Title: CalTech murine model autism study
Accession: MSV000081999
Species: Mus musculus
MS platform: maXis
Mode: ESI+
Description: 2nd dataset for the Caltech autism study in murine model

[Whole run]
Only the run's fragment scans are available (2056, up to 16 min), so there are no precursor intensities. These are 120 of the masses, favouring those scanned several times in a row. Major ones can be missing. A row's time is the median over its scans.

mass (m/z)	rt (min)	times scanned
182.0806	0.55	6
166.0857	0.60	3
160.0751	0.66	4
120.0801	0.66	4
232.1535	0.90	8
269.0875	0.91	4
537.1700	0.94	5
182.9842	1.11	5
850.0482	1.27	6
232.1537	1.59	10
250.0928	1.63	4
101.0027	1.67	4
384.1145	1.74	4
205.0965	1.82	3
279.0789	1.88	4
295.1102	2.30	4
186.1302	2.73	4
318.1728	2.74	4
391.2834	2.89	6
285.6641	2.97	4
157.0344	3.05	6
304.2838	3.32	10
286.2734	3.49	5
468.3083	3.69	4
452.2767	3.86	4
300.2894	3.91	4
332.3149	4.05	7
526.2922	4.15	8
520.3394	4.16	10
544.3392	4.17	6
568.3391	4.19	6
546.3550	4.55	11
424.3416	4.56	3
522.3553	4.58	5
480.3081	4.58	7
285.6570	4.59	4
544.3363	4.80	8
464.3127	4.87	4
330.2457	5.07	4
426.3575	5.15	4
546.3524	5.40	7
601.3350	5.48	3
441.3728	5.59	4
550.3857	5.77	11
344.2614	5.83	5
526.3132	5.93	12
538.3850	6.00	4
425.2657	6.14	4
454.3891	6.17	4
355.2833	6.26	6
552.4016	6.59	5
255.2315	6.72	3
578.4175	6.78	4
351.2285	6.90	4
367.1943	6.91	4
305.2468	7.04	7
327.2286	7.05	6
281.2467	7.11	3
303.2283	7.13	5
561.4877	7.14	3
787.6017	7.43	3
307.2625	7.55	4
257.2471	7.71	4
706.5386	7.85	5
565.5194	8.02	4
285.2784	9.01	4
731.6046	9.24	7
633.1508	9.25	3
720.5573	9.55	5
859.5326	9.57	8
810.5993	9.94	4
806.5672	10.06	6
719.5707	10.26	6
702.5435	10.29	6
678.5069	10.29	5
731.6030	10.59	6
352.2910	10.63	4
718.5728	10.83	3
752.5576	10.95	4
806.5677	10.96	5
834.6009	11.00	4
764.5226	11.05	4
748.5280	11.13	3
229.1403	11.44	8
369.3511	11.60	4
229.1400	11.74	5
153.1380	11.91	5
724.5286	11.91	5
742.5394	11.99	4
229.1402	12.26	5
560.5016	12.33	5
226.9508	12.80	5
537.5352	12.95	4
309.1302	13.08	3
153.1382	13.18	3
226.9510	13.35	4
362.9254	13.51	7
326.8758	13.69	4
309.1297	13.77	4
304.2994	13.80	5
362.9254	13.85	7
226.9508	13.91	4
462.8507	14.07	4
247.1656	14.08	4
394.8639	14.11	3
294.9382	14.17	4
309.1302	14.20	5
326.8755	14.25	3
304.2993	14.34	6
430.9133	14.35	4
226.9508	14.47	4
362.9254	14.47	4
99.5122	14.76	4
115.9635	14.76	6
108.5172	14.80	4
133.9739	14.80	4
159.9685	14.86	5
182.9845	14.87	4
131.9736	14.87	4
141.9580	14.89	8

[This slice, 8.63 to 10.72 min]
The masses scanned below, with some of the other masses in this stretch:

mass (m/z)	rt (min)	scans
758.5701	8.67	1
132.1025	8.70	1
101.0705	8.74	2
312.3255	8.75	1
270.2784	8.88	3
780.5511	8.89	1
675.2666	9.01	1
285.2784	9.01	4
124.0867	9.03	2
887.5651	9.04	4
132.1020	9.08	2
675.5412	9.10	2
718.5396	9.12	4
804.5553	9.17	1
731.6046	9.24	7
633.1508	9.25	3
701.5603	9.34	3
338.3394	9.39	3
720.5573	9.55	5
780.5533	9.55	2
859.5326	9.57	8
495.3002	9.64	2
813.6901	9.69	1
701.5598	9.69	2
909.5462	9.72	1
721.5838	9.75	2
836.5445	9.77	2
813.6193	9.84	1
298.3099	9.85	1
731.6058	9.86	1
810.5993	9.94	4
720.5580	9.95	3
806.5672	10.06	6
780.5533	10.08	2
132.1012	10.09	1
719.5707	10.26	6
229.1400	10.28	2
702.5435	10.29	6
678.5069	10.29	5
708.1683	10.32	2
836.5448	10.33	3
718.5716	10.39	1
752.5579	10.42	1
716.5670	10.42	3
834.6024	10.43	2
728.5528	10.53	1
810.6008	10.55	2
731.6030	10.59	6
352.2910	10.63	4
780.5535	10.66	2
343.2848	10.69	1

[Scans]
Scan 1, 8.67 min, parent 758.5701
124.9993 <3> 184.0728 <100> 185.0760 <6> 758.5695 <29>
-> Tentatively the lipid PC 34:2 (C42H80NO8P, [M+H]+). (p = 0.54)

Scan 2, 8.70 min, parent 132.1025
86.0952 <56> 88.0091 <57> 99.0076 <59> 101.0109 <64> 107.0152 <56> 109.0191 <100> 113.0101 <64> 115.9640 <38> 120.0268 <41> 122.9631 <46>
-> Ion formula probably C6H14NO2+. A better scan would help confirm this. Much of the strong signal is not assigned to this ion.

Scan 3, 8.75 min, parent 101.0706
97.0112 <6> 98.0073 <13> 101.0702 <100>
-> Ion formula probably C4H9N2O+.

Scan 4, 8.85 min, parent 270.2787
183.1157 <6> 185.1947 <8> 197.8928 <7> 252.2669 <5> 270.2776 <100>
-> Ion formula probably C17H36NO+.

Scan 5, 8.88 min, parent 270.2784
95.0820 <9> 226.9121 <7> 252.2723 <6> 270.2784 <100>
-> Ion formula probably C17H36NO+.

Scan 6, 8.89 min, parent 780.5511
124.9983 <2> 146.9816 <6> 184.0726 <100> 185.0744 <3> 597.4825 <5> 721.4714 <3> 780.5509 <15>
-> Ion formula probably C42H80NNaO8P+. (p = 0.62) Likely class: Glycerophospholipids.

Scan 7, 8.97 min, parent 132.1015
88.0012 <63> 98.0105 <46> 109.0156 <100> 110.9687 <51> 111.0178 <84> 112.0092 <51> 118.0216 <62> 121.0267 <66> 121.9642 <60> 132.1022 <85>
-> The ion is C6H14NO2+. Much of the strong signal is not assigned to this ion.

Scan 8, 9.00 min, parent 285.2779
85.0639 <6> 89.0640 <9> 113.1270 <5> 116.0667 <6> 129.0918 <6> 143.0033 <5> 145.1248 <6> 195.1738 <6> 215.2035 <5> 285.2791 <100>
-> Ion formula probably C18H37O2+.

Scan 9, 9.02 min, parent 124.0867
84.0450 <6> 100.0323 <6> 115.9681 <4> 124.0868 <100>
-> Ion formula probably C6H10N3+.

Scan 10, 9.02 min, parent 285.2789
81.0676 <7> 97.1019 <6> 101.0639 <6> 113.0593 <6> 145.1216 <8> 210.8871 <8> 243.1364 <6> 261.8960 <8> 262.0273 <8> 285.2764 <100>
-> Ion formula probably C18H37O2+. A better scan would help confirm this.

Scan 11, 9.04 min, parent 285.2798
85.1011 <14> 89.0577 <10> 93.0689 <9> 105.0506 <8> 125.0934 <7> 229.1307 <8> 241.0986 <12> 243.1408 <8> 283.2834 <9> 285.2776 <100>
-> The ion is C18H37O2+. A better scan would help confirm this.

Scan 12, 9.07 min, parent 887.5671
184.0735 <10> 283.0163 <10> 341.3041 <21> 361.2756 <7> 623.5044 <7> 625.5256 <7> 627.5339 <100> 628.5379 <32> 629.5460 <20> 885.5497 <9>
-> Tentatively the lipid PI 38:4 (C47H83O13P, [M+H]+). A better scan would help confirm this. (p = 0.67)

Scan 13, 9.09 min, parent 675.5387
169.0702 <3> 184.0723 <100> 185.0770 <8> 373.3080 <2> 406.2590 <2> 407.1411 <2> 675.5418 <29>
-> SM 32:1;O2, C37H75N2O6P, [M+H]+; sphingomyelin by its class-specific fragments. Sum composition; the individual chains are not resolved.

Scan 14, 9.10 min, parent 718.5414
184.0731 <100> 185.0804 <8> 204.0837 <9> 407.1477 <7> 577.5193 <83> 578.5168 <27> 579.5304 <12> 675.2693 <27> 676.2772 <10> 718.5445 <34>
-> Ion formula probably C39H77NO8P+. A better scan would help confirm this. (p = 0.66)

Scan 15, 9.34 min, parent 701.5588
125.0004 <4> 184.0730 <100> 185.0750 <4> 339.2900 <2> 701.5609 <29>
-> [M+H]+ of SM 34:2;O2, C39H77N2O6P (rule-based lipid annotation).

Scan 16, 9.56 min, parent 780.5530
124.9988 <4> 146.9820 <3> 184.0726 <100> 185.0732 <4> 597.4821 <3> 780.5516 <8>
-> Likely formula C44H78NO8P ([M+H]+, ion C44H79NO8P+). (p = 0.99) Likely class: Glycerophospholipids.

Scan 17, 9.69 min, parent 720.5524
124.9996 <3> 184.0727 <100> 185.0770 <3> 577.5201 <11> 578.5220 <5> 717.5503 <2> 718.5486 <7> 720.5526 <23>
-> Fragments are those of a phosphatidylcholine. Mass fits PC 31:0, C39H78NO8P, as [M+H]+.

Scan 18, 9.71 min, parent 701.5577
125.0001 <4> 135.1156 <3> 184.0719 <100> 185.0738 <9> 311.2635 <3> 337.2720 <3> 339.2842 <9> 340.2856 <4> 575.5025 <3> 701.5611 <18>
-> Fragments are those of a sphingomyelin. Mass fits SM 34:2;O2, C39H77N2O6P, as [M+H]+.

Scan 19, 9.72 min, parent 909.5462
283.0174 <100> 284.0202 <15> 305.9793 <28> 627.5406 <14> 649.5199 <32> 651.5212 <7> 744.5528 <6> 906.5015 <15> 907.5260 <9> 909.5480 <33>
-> Likely formula C47H83O13P ([M+Na]+, ion C47H83NaO13P+). (p = 0.75) Likely class: Glycerophospholipids.

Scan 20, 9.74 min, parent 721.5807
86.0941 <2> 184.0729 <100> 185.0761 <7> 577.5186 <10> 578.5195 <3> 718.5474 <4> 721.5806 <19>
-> Tentatively the lipid SM 34:0;O3 (C39H81N2O7P, [M+H]+). A better scan would help confirm this. (p = 0.68)

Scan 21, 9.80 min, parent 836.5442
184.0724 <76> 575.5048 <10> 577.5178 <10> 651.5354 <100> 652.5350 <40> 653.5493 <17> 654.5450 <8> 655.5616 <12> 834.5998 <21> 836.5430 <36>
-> The ion is C46H79NO10P+.

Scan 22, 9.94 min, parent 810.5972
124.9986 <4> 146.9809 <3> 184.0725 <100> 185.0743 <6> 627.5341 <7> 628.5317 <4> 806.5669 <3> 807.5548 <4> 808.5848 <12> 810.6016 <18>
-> Assigned product ions: 184.0725 C5H15NO4P+, 124.9986 C2H6O4P+. Likely formula C46H84NO8P ([M+H]+, ion C46H85NO8P+). (p = 0.95) Likely class: Glycerophospholipids.

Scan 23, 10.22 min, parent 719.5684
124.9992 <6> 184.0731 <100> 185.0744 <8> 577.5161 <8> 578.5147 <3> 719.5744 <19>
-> Likely formula C39H79N2O7P ([M+H]+, ion C39H80N2O7P+). (p = 0.90)

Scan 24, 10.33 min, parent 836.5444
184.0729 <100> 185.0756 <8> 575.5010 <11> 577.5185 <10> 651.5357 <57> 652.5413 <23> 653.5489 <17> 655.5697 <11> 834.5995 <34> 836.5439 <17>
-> Assigned product ions: 653.5489 C43H73O4+, 577.5185 C37H69O4+, 575.5010 C37H67O4+, 184.0729 C5H15NO4P+. Likely formula C46H78NO10P ([M+H]+, ion C46H79NO10P+). (p = 0.95) Likely class: Glycerophospholipids.

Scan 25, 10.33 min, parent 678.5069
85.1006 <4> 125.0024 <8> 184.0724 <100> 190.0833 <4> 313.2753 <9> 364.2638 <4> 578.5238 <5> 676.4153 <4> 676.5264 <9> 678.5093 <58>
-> Assigned product ions: 578.5238 C33H73NO4P+, 184.0724 C5H15NO4P+. phosphatidylcholine; PC 28:0; C36H72NO8P; [M+H]+.

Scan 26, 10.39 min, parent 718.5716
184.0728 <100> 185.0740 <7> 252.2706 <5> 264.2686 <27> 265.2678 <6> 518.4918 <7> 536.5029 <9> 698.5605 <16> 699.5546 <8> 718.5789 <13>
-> [M+H]+ of PC O-32:1, C40H80NO7P (rule-based lipid annotation).

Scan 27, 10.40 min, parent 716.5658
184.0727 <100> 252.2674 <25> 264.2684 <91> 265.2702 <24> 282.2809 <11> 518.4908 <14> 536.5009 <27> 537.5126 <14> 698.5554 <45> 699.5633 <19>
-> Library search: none. No confident formula. Losses from the precursor: H2O to 698.5554, C6H12O6 to 536.5009.

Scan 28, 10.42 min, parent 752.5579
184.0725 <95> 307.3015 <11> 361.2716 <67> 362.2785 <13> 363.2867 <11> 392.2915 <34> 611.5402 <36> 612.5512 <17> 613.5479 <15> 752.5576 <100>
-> The ion is C43H79NO7P+. (p = 0.98) Likely class: Glycerophospholipids.

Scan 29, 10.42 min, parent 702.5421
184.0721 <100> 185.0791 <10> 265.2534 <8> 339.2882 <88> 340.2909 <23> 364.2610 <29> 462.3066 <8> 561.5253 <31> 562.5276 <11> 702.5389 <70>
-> The ion is C39H77NO7P+. (p = 1.00) Likely class: Glycerophospholipids.

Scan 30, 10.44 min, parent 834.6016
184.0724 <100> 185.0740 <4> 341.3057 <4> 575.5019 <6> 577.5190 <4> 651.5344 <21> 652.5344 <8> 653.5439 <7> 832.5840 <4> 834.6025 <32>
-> Lipid PC 40:6 (C48H84NO8P, [M+H]+); chains and positions are not fixed. (p = 0.94)

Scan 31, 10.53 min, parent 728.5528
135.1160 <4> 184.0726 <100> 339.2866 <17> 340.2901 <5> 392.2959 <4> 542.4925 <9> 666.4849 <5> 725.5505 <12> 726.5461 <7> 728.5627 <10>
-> Fragments: 542.4925 C36H64NO2+, 339.2866 C21H39O3+, 184.0726 C5H15NO4P+. The ion is C41H79NO7P+. (p = 0.94) Likely class: Glycerophospholipids.

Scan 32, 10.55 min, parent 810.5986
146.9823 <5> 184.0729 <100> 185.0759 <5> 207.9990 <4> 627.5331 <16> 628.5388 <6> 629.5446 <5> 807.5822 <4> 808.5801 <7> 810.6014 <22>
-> Likely formula C46H84NO8P ([M+H]+, ion C46H85NO8P+). (p = 0.97) Likely class: Glycerophospholipids.

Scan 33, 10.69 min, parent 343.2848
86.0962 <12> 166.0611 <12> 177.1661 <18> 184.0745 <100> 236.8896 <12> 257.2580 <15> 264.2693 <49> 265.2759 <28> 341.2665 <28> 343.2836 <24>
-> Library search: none. No confident formula. Small ions: 86.0962 C5H12N+.

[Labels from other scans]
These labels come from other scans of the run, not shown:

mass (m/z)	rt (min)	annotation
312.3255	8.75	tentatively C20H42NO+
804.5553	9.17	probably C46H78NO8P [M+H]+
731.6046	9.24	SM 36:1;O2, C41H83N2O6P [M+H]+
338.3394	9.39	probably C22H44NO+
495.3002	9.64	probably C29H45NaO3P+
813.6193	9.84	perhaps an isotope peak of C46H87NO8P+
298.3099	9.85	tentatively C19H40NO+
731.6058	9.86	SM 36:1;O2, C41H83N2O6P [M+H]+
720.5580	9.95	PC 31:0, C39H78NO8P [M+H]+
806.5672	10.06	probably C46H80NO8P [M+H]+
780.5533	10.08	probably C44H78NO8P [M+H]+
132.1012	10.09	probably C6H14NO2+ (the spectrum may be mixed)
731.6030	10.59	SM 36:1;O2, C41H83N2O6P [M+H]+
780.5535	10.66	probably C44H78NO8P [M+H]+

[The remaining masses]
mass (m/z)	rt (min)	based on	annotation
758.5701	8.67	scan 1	tentatively PC 34:2, C42H80NO8P [M+H]+
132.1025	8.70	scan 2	tentatively C6H14NO2+ (the spectrum may be mixed)
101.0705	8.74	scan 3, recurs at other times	tentatively C4H9N2O+ (perhaps background, or a peak's tail)
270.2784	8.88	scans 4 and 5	tentatively C17H36NO+
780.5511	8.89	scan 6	tentatively C42H80NNaO8P+
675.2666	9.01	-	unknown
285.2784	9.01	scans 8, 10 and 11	tentatively C18H37O2+
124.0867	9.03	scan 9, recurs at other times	tentatively C6H10N3+ (perhaps background, or a peak's tail)
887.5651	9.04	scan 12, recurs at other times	tentatively PI 38:4, C47H83O13P [M+H]+ (perhaps background, or a peak's tail)
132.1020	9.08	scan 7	probably C6H14NO2+ (the spectrum may be mixed)
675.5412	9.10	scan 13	SM 32:1;O2, C37H75N2O6P [M+H]+
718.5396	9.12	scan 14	tentatively C39H77NO8P+
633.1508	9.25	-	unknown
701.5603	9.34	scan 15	SM 34:2;O2, C39H77N2O6P [M+H]+
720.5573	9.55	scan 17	PC 31:0, C39H78NO8P [M+H]+
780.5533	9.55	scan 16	probably C44H78NO8P [M+H]+
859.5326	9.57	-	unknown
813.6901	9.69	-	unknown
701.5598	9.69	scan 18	SM 34:2;O2, C39H77N2O6P [M+H]+
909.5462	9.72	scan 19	probably C47H83O13P [M+Na]+
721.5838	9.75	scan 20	tentatively SM 34:0;O3, C39H81N2O7P [M+H]+
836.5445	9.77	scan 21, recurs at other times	probably C46H79NO10P+ (perhaps background, or a peak's tail)
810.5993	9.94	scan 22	probably C46H84NO8P [M+H]+
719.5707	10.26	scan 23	probably C39H79N2O7P [M+H]+
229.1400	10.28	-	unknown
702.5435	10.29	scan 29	C39H77NO7P+
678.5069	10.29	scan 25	PC 28:0, C36H72NO8P [M+H]+
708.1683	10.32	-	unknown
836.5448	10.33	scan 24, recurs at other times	probably C46H78NO10P [M+H]+ (perhaps background, or a peak's tail)
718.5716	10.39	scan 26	PC O-32:1, C40H80NO7P [M+H]+
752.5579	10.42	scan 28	C43H79NO7P+
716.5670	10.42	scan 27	unknown
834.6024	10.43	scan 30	PC 40:6, C48H84NO8P [M+H]+
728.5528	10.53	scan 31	C41H79NO7P+
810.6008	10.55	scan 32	probably C46H84NO8P [M+H]+
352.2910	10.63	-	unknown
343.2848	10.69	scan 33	unknown